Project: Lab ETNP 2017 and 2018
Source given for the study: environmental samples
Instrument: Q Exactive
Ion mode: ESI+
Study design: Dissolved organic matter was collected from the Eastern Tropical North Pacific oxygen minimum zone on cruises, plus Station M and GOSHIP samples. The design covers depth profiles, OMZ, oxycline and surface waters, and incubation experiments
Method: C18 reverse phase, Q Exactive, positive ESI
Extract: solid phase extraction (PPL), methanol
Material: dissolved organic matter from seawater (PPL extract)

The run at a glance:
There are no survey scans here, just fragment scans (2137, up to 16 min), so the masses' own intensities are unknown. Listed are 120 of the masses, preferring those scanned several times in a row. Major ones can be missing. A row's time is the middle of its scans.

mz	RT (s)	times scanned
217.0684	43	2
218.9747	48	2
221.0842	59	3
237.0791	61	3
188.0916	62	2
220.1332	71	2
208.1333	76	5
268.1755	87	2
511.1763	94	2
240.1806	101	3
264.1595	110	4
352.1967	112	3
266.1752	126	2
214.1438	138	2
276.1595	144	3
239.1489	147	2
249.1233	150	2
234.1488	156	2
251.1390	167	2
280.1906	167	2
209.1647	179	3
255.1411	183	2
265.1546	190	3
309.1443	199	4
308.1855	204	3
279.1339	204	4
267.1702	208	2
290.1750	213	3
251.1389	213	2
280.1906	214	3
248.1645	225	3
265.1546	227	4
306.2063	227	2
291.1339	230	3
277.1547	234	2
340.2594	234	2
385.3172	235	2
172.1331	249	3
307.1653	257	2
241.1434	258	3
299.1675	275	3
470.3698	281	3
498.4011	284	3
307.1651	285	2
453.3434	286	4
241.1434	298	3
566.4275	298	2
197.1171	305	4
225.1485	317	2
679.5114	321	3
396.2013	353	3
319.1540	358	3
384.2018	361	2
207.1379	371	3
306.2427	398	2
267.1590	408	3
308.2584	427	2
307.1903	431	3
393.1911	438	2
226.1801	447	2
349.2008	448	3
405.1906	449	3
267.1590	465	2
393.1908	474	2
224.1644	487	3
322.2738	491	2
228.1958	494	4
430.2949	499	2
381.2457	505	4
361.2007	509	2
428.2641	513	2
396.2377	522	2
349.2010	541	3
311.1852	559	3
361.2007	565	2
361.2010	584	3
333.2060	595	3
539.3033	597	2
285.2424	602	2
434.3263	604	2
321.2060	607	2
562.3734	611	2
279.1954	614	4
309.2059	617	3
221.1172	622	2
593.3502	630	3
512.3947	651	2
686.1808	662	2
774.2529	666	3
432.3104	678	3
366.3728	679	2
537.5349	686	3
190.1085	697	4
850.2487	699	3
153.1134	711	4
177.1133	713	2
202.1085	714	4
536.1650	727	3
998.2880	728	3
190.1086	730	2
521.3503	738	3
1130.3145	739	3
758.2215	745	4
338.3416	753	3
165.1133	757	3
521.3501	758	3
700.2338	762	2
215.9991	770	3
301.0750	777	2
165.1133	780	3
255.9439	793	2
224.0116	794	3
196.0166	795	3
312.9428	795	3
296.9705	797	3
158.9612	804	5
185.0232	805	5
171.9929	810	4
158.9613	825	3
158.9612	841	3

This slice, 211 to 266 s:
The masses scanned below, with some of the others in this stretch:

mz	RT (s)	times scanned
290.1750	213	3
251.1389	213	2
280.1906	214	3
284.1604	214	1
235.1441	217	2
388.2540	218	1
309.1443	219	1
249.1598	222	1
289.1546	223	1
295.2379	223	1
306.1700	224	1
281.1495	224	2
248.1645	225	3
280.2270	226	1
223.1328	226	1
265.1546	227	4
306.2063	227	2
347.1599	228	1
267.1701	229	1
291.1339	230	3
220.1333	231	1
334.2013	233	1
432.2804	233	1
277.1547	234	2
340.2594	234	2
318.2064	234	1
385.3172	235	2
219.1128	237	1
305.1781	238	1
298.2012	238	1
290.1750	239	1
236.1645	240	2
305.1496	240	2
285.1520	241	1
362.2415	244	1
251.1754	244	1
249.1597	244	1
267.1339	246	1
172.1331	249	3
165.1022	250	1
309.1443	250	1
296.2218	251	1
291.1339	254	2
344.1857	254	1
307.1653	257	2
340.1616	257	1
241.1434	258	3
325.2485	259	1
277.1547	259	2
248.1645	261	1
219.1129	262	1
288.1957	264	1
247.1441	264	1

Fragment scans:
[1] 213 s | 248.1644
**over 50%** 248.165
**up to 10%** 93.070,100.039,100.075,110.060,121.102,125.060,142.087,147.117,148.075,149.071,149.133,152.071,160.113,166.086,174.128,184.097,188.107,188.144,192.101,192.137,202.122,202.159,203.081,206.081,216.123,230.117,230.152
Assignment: Best ion formula, uncertain: C15H22NO2+.

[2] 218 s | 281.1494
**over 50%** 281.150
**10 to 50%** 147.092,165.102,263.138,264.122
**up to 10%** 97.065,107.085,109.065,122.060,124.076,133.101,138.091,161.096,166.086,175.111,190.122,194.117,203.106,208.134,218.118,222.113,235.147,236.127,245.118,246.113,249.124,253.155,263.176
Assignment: Best ion formula, uncertain: C14H21N2O4+. (p = 0.88).
Peaks: 281.150 = C14H21N2O4+ precursor; 253.155 = C13H21N2O3+ (CO lost); 249.124 = C13H17N2O3+ (CH4O lost); 246.113 = C14H16NO3+ (H2O + NH3 lost); 222.113 = C12H16NO3+ (C2H5NO lost); 218.118 = C13H16NO2+ (CH5NO2 lost); 208.134 = C12H18NO2+ (C2H3NO2 lost); 203.106 = C13H15O2+ (CH6N2O2 lost); 194.117 = C11H16NO2+ (C3H5NO2 lost); 190.122 = C12H16NO+ (C2H5NO3 lost); 175.111 = C12H15O+; 166.086 = C9H12NO2+; 165.102 = C9H13N2O+; 161.096 = C11H13O+; 147.092 = C9H11N2+; 138.091 = C8H12NO+; 133.101 = C10H13+; 124.076 = C7H10NO+; 122.060 = C7H8NO+; 109.065 = C7H9O+; 107.085 = C8H11+; 97.065 = C6H9O+

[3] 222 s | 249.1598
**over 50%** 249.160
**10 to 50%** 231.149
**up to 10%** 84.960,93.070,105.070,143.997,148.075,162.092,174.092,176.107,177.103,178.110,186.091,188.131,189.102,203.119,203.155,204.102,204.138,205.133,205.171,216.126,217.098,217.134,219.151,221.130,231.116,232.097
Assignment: Likely formula C14H20N2O2 ([M+H]+, ion C14H21N2O2+). A better scan would help confirm this. (p = 0.75).
Peaks: 249.160 = C14H21N2O2+ precursor; 231.149 = C14H19N2O+ (H2O lost); 205.171 = C13H21N2+ (CO2 lost); 205.133 = C12H17N2O+ (C2H4O lost); 204.102 = C12H14NO2+ (C2H7N lost); 203.155 = C13H19N2+ (CH2O2 lost); 203.119 = C12H15N2O+ (C2H6O lost); 189.102 = C11H13N2O+ (C3H8O lost); 188.131 = C12H16N2+•; 178.110 = C10H14N2O+•; 177.103 = C10H13N2O+ (C4H8O lost); 148.075 = C9H10NO+

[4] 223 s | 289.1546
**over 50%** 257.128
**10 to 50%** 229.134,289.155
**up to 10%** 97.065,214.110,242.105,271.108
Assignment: [M+H]+ of C16H20N2O3; best candidate, uncertain: COC(=O)c1ccc(C)cc1C1=NC(C)(C(C)C)C(=O)N1. (p = 0.62).
Possible structures for C16H20N2O3 [M+H]+ (probability): COC(=O)c1ccc(C)cc1C1=NC(C)(C(C)C)C(=O)N1 (62%); Imazamethabenz methyl (meta), COC(=O)c1cc(C)ccc1C1=NC(C)(C(C)C)C(=O)N1 (16%); Rollipyrrole, C=CC1=C(C)C(=O)NC1(C=C1NC(=O)C(CC)=C1C)OC (6%); CCC1=C(C)C(=O)NC1=Cc1[nH]c(C)c(C(=O)OC)c1C (4%); something else (12%)
Peaks: 289.155 = C16H21N2O3+ precursor; 257.128 = C15H17N2O2+ (CH4O lost); 229.134 = C14H17N2O+ (C2H4O2 lost)

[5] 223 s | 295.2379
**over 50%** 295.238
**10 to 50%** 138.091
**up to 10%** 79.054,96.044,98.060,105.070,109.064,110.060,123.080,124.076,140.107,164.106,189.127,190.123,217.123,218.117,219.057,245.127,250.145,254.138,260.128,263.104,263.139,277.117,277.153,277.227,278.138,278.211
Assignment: Best ion formula, uncertain: C17H31N2O2+. (p = 0.77).
Peaks: 295.238 = C17H31N2O2+ precursor; 278.211 = C17H28NO2+ (NH3 lost); 277.227 = C17H29N2O+ (H2O lost); 164.106 = C10H14NO+; 140.107 = C8H14NO+; 138.091 = C8H12NO+; 124.076 = C7H10NO+; 123.080 = C8H11O+; 110.060 = C6H8NO+; 109.064 = C7H9O+; 105.070 = C8H9+; 98.060 = C5H8NO+; 96.044 = C5H6NO+; 79.054 = C6H7+

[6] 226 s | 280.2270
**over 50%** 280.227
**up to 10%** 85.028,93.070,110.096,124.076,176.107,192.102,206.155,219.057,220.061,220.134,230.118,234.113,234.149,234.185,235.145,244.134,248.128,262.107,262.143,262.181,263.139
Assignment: Best ion formula, uncertain: C17H30NO2+. This spectrum alone may not be enough to confirm it.

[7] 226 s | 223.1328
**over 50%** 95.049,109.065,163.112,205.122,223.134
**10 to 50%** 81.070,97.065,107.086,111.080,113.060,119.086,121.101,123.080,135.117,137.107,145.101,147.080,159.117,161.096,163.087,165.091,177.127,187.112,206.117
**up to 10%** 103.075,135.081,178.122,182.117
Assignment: Ion formula C13H19O3+; adduct and structure open. (p = 1.00).
Peaks: 223.134 = C13H19O3+ precursor; 205.122 = C13H17O2+ (H2O lost); 187.112 = C13H15O+ (2 H2O lost); 177.127 = C12H17O+ (CH2O2 lost); 165.091 = C10H13O2+ (C3H6O lost); 163.112 = C11H15O+ (C2H4O2 lost); 161.096 = C11H13O+ (C2H6O2 lost); 159.117 = C12H15+ (CH2O2 + H2O lost); 147.080 = C10H11O+ (C3H8O2 lost); 145.101 = C11H13+ (C2H6O3 lost); 135.117 = C10H15+ (C3H4O3 lost); 135.081 = C9H11O+ (C4H8O2 lost); 123.080 = C8H11O+; 121.101 = C9H13+; 119.086 = C9H11+; 113.060 = C6H9O2+; 111.080 = C7H11O+; 109.065 = C7H9O+; 107.086 = C8H11+; 103.075 = C5H11O2+; 97.065 = C6H9O+; 95.049 = C6H7O+; 81.070 = C6H9+

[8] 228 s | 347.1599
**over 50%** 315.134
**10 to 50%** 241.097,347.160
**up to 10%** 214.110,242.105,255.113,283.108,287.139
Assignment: [M+H]+ of C18H22N2O5; a weak lead is COc1cc(-c2nc3c(n2O)C(=O)CC(C)(C)C3)cc(OC)c1OC or something close to it. (p = 0.52).
Peaks: 347.160 = C18H23N2O5+ precursor; 315.134 = C17H19N2O4+ (CH4O lost); 283.108 = C16H15N2O3+; 241.097 = C14H13N2O2+

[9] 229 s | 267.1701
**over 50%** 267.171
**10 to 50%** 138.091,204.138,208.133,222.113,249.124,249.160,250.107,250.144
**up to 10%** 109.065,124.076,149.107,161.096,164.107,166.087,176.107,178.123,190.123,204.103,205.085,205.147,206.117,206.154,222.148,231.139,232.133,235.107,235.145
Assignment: Ion formula C14H23N2O3+; adduct and structure open. (p = 1.00).
Peaks: 267.171 = C14H23N2O3+ precursor; 250.144 = C14H20NO3+ (NH3 lost); 249.160 = C14H21N2O2+ (H2O lost); 235.145 = C13H19N2O2+ (CH4O lost); 232.133 = C14H18NO2+ (H2O + NH3 lost); 222.148 = C13H20NO2+ (CH3NO lost); 222.113 = C12H16NO3+ (C2H7N lost); 208.133 = C12H18NO2+ (C2H5NO lost); 206.154 = C13H20NO+ (CH3NO2 lost); 206.117 = C12H16NO2+ (C2H7NO lost); 205.147 = C13H19NO+•; 204.138 = C13H18NO+ (CH5NO2 lost); 204.103 = C12H14NO2+; 190.123 = C12H16NO+ (C2H7NO2 lost); 178.123 = C11H16NO+ (C3H7NO2 lost); 176.107 = C11H14NO+ (C3H9NO2 lost); 166.087 = C9H12NO2+; 164.107 = C10H14NO+; 161.096 = C11H13O+; 149.107 = C9H13N2+; 138.091 = C8H12NO+; 124.076 = C7H10NO+; 109.065 = C7H9O+

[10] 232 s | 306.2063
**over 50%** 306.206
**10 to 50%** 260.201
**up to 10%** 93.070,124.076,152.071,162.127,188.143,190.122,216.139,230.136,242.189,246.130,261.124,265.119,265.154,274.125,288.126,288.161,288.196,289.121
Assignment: Likely formula C18H27NO3 ([M+H]+, ion C18H28NO3+). (p = 0.91).
Peaks: 306.206 = C18H28NO3+ precursor; 288.196 = C18H26NO2+ (H2O lost); 260.201 = C17H26NO+ (CH2O2 lost); 242.189 = C17H24N+ (CH2O2 + H2O lost); 216.139 = C14H18NO+ (C4H10O2 lost); 190.122 = C12H16NO+; 188.143 = C13H18N+; 162.127 = C11H16N+

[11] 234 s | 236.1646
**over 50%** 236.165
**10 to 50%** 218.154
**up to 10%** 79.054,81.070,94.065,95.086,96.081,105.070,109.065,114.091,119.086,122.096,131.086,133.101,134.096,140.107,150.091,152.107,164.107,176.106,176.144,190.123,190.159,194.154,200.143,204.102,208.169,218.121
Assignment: Ion formula C14H22NO2+; adduct and structure open. (p = 1.00).
Peaks: 236.165 = C14H22NO2+ precursor; 218.154 = C14H20NO+ (H2O lost); 208.169 = C13H22NO+ (CO lost); 194.154 = C12H20NO+ (C2H2O lost); 190.123 = C12H16NO+ (C2H6O lost); 176.144 = C12H18N+ (C2H4O2 lost); 164.107 = C10H14NO+ (C4H8O lost); 152.107 = C9H14NO+ (C5H8O lost); 119.086 = C9H11+; 114.091 = C6H12NO+; 105.070 = C8H9+; 96.081 = C6H10N+

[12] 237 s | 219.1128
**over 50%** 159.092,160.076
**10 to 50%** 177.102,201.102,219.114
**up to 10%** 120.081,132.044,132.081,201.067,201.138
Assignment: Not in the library, but it fragments like C5:0 Serotonin (CCCCC(=O)NCCc1c[nH]c2ccc(O)cc12) offset by -42.0470 = -C3H6. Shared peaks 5, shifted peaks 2. Formula C12H14N2O2, [M+H]+. The link is tentative.
Peaks: 219.114 = C12H15N2O2+ precursor; 201.102 = C12H13N2O+ (H2O lost); 177.102 = C10H13N2O+ (C2H2O lost); 160.076 = C10H10NO+ (C2H5NO lost); 159.092 = C10H11N2+ (C2H4O2 lost); 132.081 = C9H10N+ (C3H5NO2 lost); 132.044 = C8H6NO+ (C4H9NO lost)

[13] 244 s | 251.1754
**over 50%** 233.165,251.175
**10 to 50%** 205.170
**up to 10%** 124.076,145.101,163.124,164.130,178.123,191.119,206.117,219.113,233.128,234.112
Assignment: Likely formula C14H22N2O2 ([M+H]+, ion C14H23N2O2+). (p = 0.97).
Peaks: 251.175 = C14H23N2O2+ precursor; 233.165 = C14H21N2O+ (H2O lost); 206.117 = C12H16NO2+ (C2H7N lost); 205.170 = C13H21N2+ (CH2O2 lost)

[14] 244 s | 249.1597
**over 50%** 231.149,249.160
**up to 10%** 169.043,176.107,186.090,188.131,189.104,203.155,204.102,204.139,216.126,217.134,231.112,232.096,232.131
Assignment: Best ion formula, uncertain: C14H21N2O2+. (p = 0.88).
Peaks: 249.160 = C14H21N2O2+ precursor; 231.149 = C14H19N2O+ (H2O lost); 204.139 = C13H18NO+ (CH3NO lost); 204.102 = C12H14NO2+ (C2H7N lost); 203.155 = C13H19N2+ (CH2O2 lost)

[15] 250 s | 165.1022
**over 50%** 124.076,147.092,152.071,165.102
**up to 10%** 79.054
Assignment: Ion formula C9H13N2O+; adduct and structure open. (p = 1.00). Likely class: Pyridines and derivatives.
Peaks: 165.102 = C9H13N2O+ precursor; 147.092 = C9H11N2+ (H2O lost); 124.076 = C7H10NO+ (C2H3N lost)

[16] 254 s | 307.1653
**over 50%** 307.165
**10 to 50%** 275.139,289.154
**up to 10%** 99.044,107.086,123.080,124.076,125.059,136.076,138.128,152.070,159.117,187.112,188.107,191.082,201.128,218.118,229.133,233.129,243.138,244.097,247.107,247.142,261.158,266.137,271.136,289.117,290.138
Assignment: Ion formula C16H23N2O4+; adduct and structure open. (p = 0.97).
Peaks: 307.165 = C16H23N2O4+ precursor; 290.138 = C16H20NO4+ (NH3 lost); 289.154 = C16H21N2O3+ (H2O lost); 275.139 = C15H19N2O3+ (CH4O lost); 247.107 = C13H15N2O3+ (C3H8O lost); 244.097 = C14H14NO3+; 233.129 = C13H17N2O2+ (C3H6O2 lost); 229.133 = C14H17N2O+ (C2H6O3 lost); 218.118 = C13H16NO2+ (C3H7NO2 lost); 201.128 = C14H17O+; 191.082 = C10H11N2O2+; 188.107 = C12H14NO+; 187.112 = C13H15O+; 159.117 = C12H15+; 152.070 = C8H10NO2+; 138.128 = C9H16N+; 136.076 = C8H10NO+; 125.059 = C7H9O2+; 124.076 = C7H10NO+; 123.080 = C8H11O+; 107.086 = C8H11+; 99.044 = C5H7O2+

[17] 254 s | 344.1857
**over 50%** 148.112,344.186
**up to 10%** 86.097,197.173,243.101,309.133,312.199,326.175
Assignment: Best ion formula, uncertain: C20H26NO4+. (p = 0.83).
Peaks: 344.186 = C20H26NO4+ precursor; 148.112 = C10H14N+

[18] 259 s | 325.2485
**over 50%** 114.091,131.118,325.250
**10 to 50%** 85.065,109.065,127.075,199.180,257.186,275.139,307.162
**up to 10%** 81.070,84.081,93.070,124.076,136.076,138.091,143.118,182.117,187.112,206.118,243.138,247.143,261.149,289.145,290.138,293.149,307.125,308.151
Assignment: Ion formula C18H33N2O3+; adduct and structure open. (p = 1.00).
Peaks: 325.250 = C18H33N2O3+ precursor; 257.186 = C13H25N2O3+ (C5H8 lost); 199.180 = C11H23N2O+; 182.117 = C10H16NO2+; 143.118 = C7H15N2O+; 138.091 = C8H12NO+; 136.076 = C8H10NO+; 131.118 = C6H15N2O+; 127.075 = C7H11O2+; 124.076 = C7H10NO+; 114.091 = C6H12NO+; 109.065 = C7H9O+; 93.070 = C7H9+; 85.065 = C5H9O+; 84.081 = C5H10N+; 81.070 = C6H9+

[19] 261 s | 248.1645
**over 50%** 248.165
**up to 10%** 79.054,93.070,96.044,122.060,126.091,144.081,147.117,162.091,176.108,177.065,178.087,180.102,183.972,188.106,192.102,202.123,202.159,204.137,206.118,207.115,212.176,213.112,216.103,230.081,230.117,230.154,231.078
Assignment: Ion formula C15H22NO2+; adduct and structure open. (p = 0.97).
Peaks: 248.165 = C15H22NO2+ precursor; 230.154 = C15H20NO+ (H2O lost); 206.118 = C12H16NO2+ (C3H6 lost); 202.159 = C14H20N+ (CH2O2 lost); 202.123 = C13H16NO+ (C2H6O lost); 192.102 = C11H14NO2+ (C4H8 lost); 188.106 = C12H14NO+ (C3H8O lost); 180.102 = C10H14NO2+ (C5H8 lost); 178.087 = C10H12NO2+ (C5H10 lost); 176.108 = C11H14NO+ (C4H8O lost); 162.091 = C10H12NO+ (C5H10O lost); 147.117 = C11H15+; 144.081 = C10H10N+; 126.091 = C7H12NO+; 122.060 = C7H8NO+; 96.044 = C5H6NO+; 93.070 = C7H9+; 79.054 = C6H7+

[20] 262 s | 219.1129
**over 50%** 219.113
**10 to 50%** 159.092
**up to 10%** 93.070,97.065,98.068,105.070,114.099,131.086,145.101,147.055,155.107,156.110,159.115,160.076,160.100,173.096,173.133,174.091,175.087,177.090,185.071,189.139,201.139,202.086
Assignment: Ion formula C12H15N2O2+; adduct and structure open. (p = 0.99).
Peaks: 219.113 = C12H15N2O2+ precursor; 202.086 = C12H12NO2+ (NH3 lost); 185.071 = C11H9N2O+; 177.090 = C11H13O2+ (CH2N2 lost); 175.087 = C10H11N2O+ (C2H4O lost); 174.091 = C11H12NO+ (CH3NO lost); 160.076 = C10H10NO+ (C2H5NO lost); 159.092 = C10H11N2+ (C2H4O2 lost); 147.055 = C8H7N2O+ (C4H8O lost); 145.101 = C11H13+ (CH2N2O2 lost); 131.086 = C10H11+ (C2H4N2O2 lost); 105.070 = C8H9+; 97.065 = C6H9O+; 93.070 = C7H9+

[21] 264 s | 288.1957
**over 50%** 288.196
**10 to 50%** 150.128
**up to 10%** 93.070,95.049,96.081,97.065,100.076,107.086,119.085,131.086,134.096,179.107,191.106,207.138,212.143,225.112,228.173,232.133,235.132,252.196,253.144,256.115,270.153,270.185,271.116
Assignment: Ion formula C18H26NO2+; adduct and structure open. (p = 0.98).
Peaks: 288.196 = C18H26NO2+ precursor; 270.185 = C18H24NO+ (H2O lost); 212.143 = C15H18N+ (C3H8O2 lost); 150.128 = C10H16N+; 96.081 = C6H10N+

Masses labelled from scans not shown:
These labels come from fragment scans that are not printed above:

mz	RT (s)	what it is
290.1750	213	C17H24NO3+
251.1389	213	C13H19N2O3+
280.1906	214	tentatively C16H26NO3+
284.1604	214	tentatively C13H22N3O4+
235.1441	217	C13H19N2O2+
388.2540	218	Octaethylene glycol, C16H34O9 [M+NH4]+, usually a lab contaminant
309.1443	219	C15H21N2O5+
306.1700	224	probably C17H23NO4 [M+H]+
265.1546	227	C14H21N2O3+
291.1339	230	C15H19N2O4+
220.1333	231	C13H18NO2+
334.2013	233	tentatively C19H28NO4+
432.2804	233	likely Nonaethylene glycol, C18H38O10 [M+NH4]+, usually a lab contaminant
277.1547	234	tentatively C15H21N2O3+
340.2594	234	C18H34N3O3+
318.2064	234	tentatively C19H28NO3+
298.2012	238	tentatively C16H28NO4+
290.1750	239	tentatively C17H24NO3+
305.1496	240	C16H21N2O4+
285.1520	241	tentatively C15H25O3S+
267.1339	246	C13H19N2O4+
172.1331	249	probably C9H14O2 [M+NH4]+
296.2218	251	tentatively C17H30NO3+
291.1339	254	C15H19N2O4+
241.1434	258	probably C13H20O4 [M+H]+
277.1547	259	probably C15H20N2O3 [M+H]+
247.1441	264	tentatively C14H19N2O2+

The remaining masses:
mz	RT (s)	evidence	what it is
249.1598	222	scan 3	probably C14H20N2O2 [M+H]+
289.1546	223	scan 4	tentatively COC(=O)c1ccc(C)cc1C1=NC(C)(C(C)C)C(=O)N1, C16H20N2O3 [M+H]+
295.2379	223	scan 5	tentatively C17H31N2O2+
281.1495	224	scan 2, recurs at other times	tentatively C14H21N2O4+ (perhaps background, or a peak's tail)
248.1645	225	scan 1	tentatively C15H22NO2+
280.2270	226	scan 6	tentatively C17H30NO2+
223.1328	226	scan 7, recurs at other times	C13H19O3+ (perhaps background, or a peak's tail)
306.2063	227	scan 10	probably C18H27NO3 [M+H]+
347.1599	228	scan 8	tentatively COc1cc(-c2nc3c(n2O)C(=O)CC(C)(C)C3)cc(OC)c1OC or an isomer, C18H22N2O5 [M+H]+
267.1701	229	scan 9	C14H23N2O3+
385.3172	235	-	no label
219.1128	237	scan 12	probably C12H14N2O2 [M+H]+
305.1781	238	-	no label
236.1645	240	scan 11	C14H22NO2+
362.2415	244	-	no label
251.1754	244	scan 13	probably C14H22N2O2 [M+H]+
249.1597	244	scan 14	tentatively C14H21N2O2+
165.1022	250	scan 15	C9H13N2O+
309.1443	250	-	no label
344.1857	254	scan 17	tentatively C20H26NO4+
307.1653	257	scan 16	C16H23N2O4+
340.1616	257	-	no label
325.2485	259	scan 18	C18H33N2O3+
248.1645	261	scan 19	C15H22NO2+
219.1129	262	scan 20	C12H15N2O2+
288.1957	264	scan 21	C18H26NO2+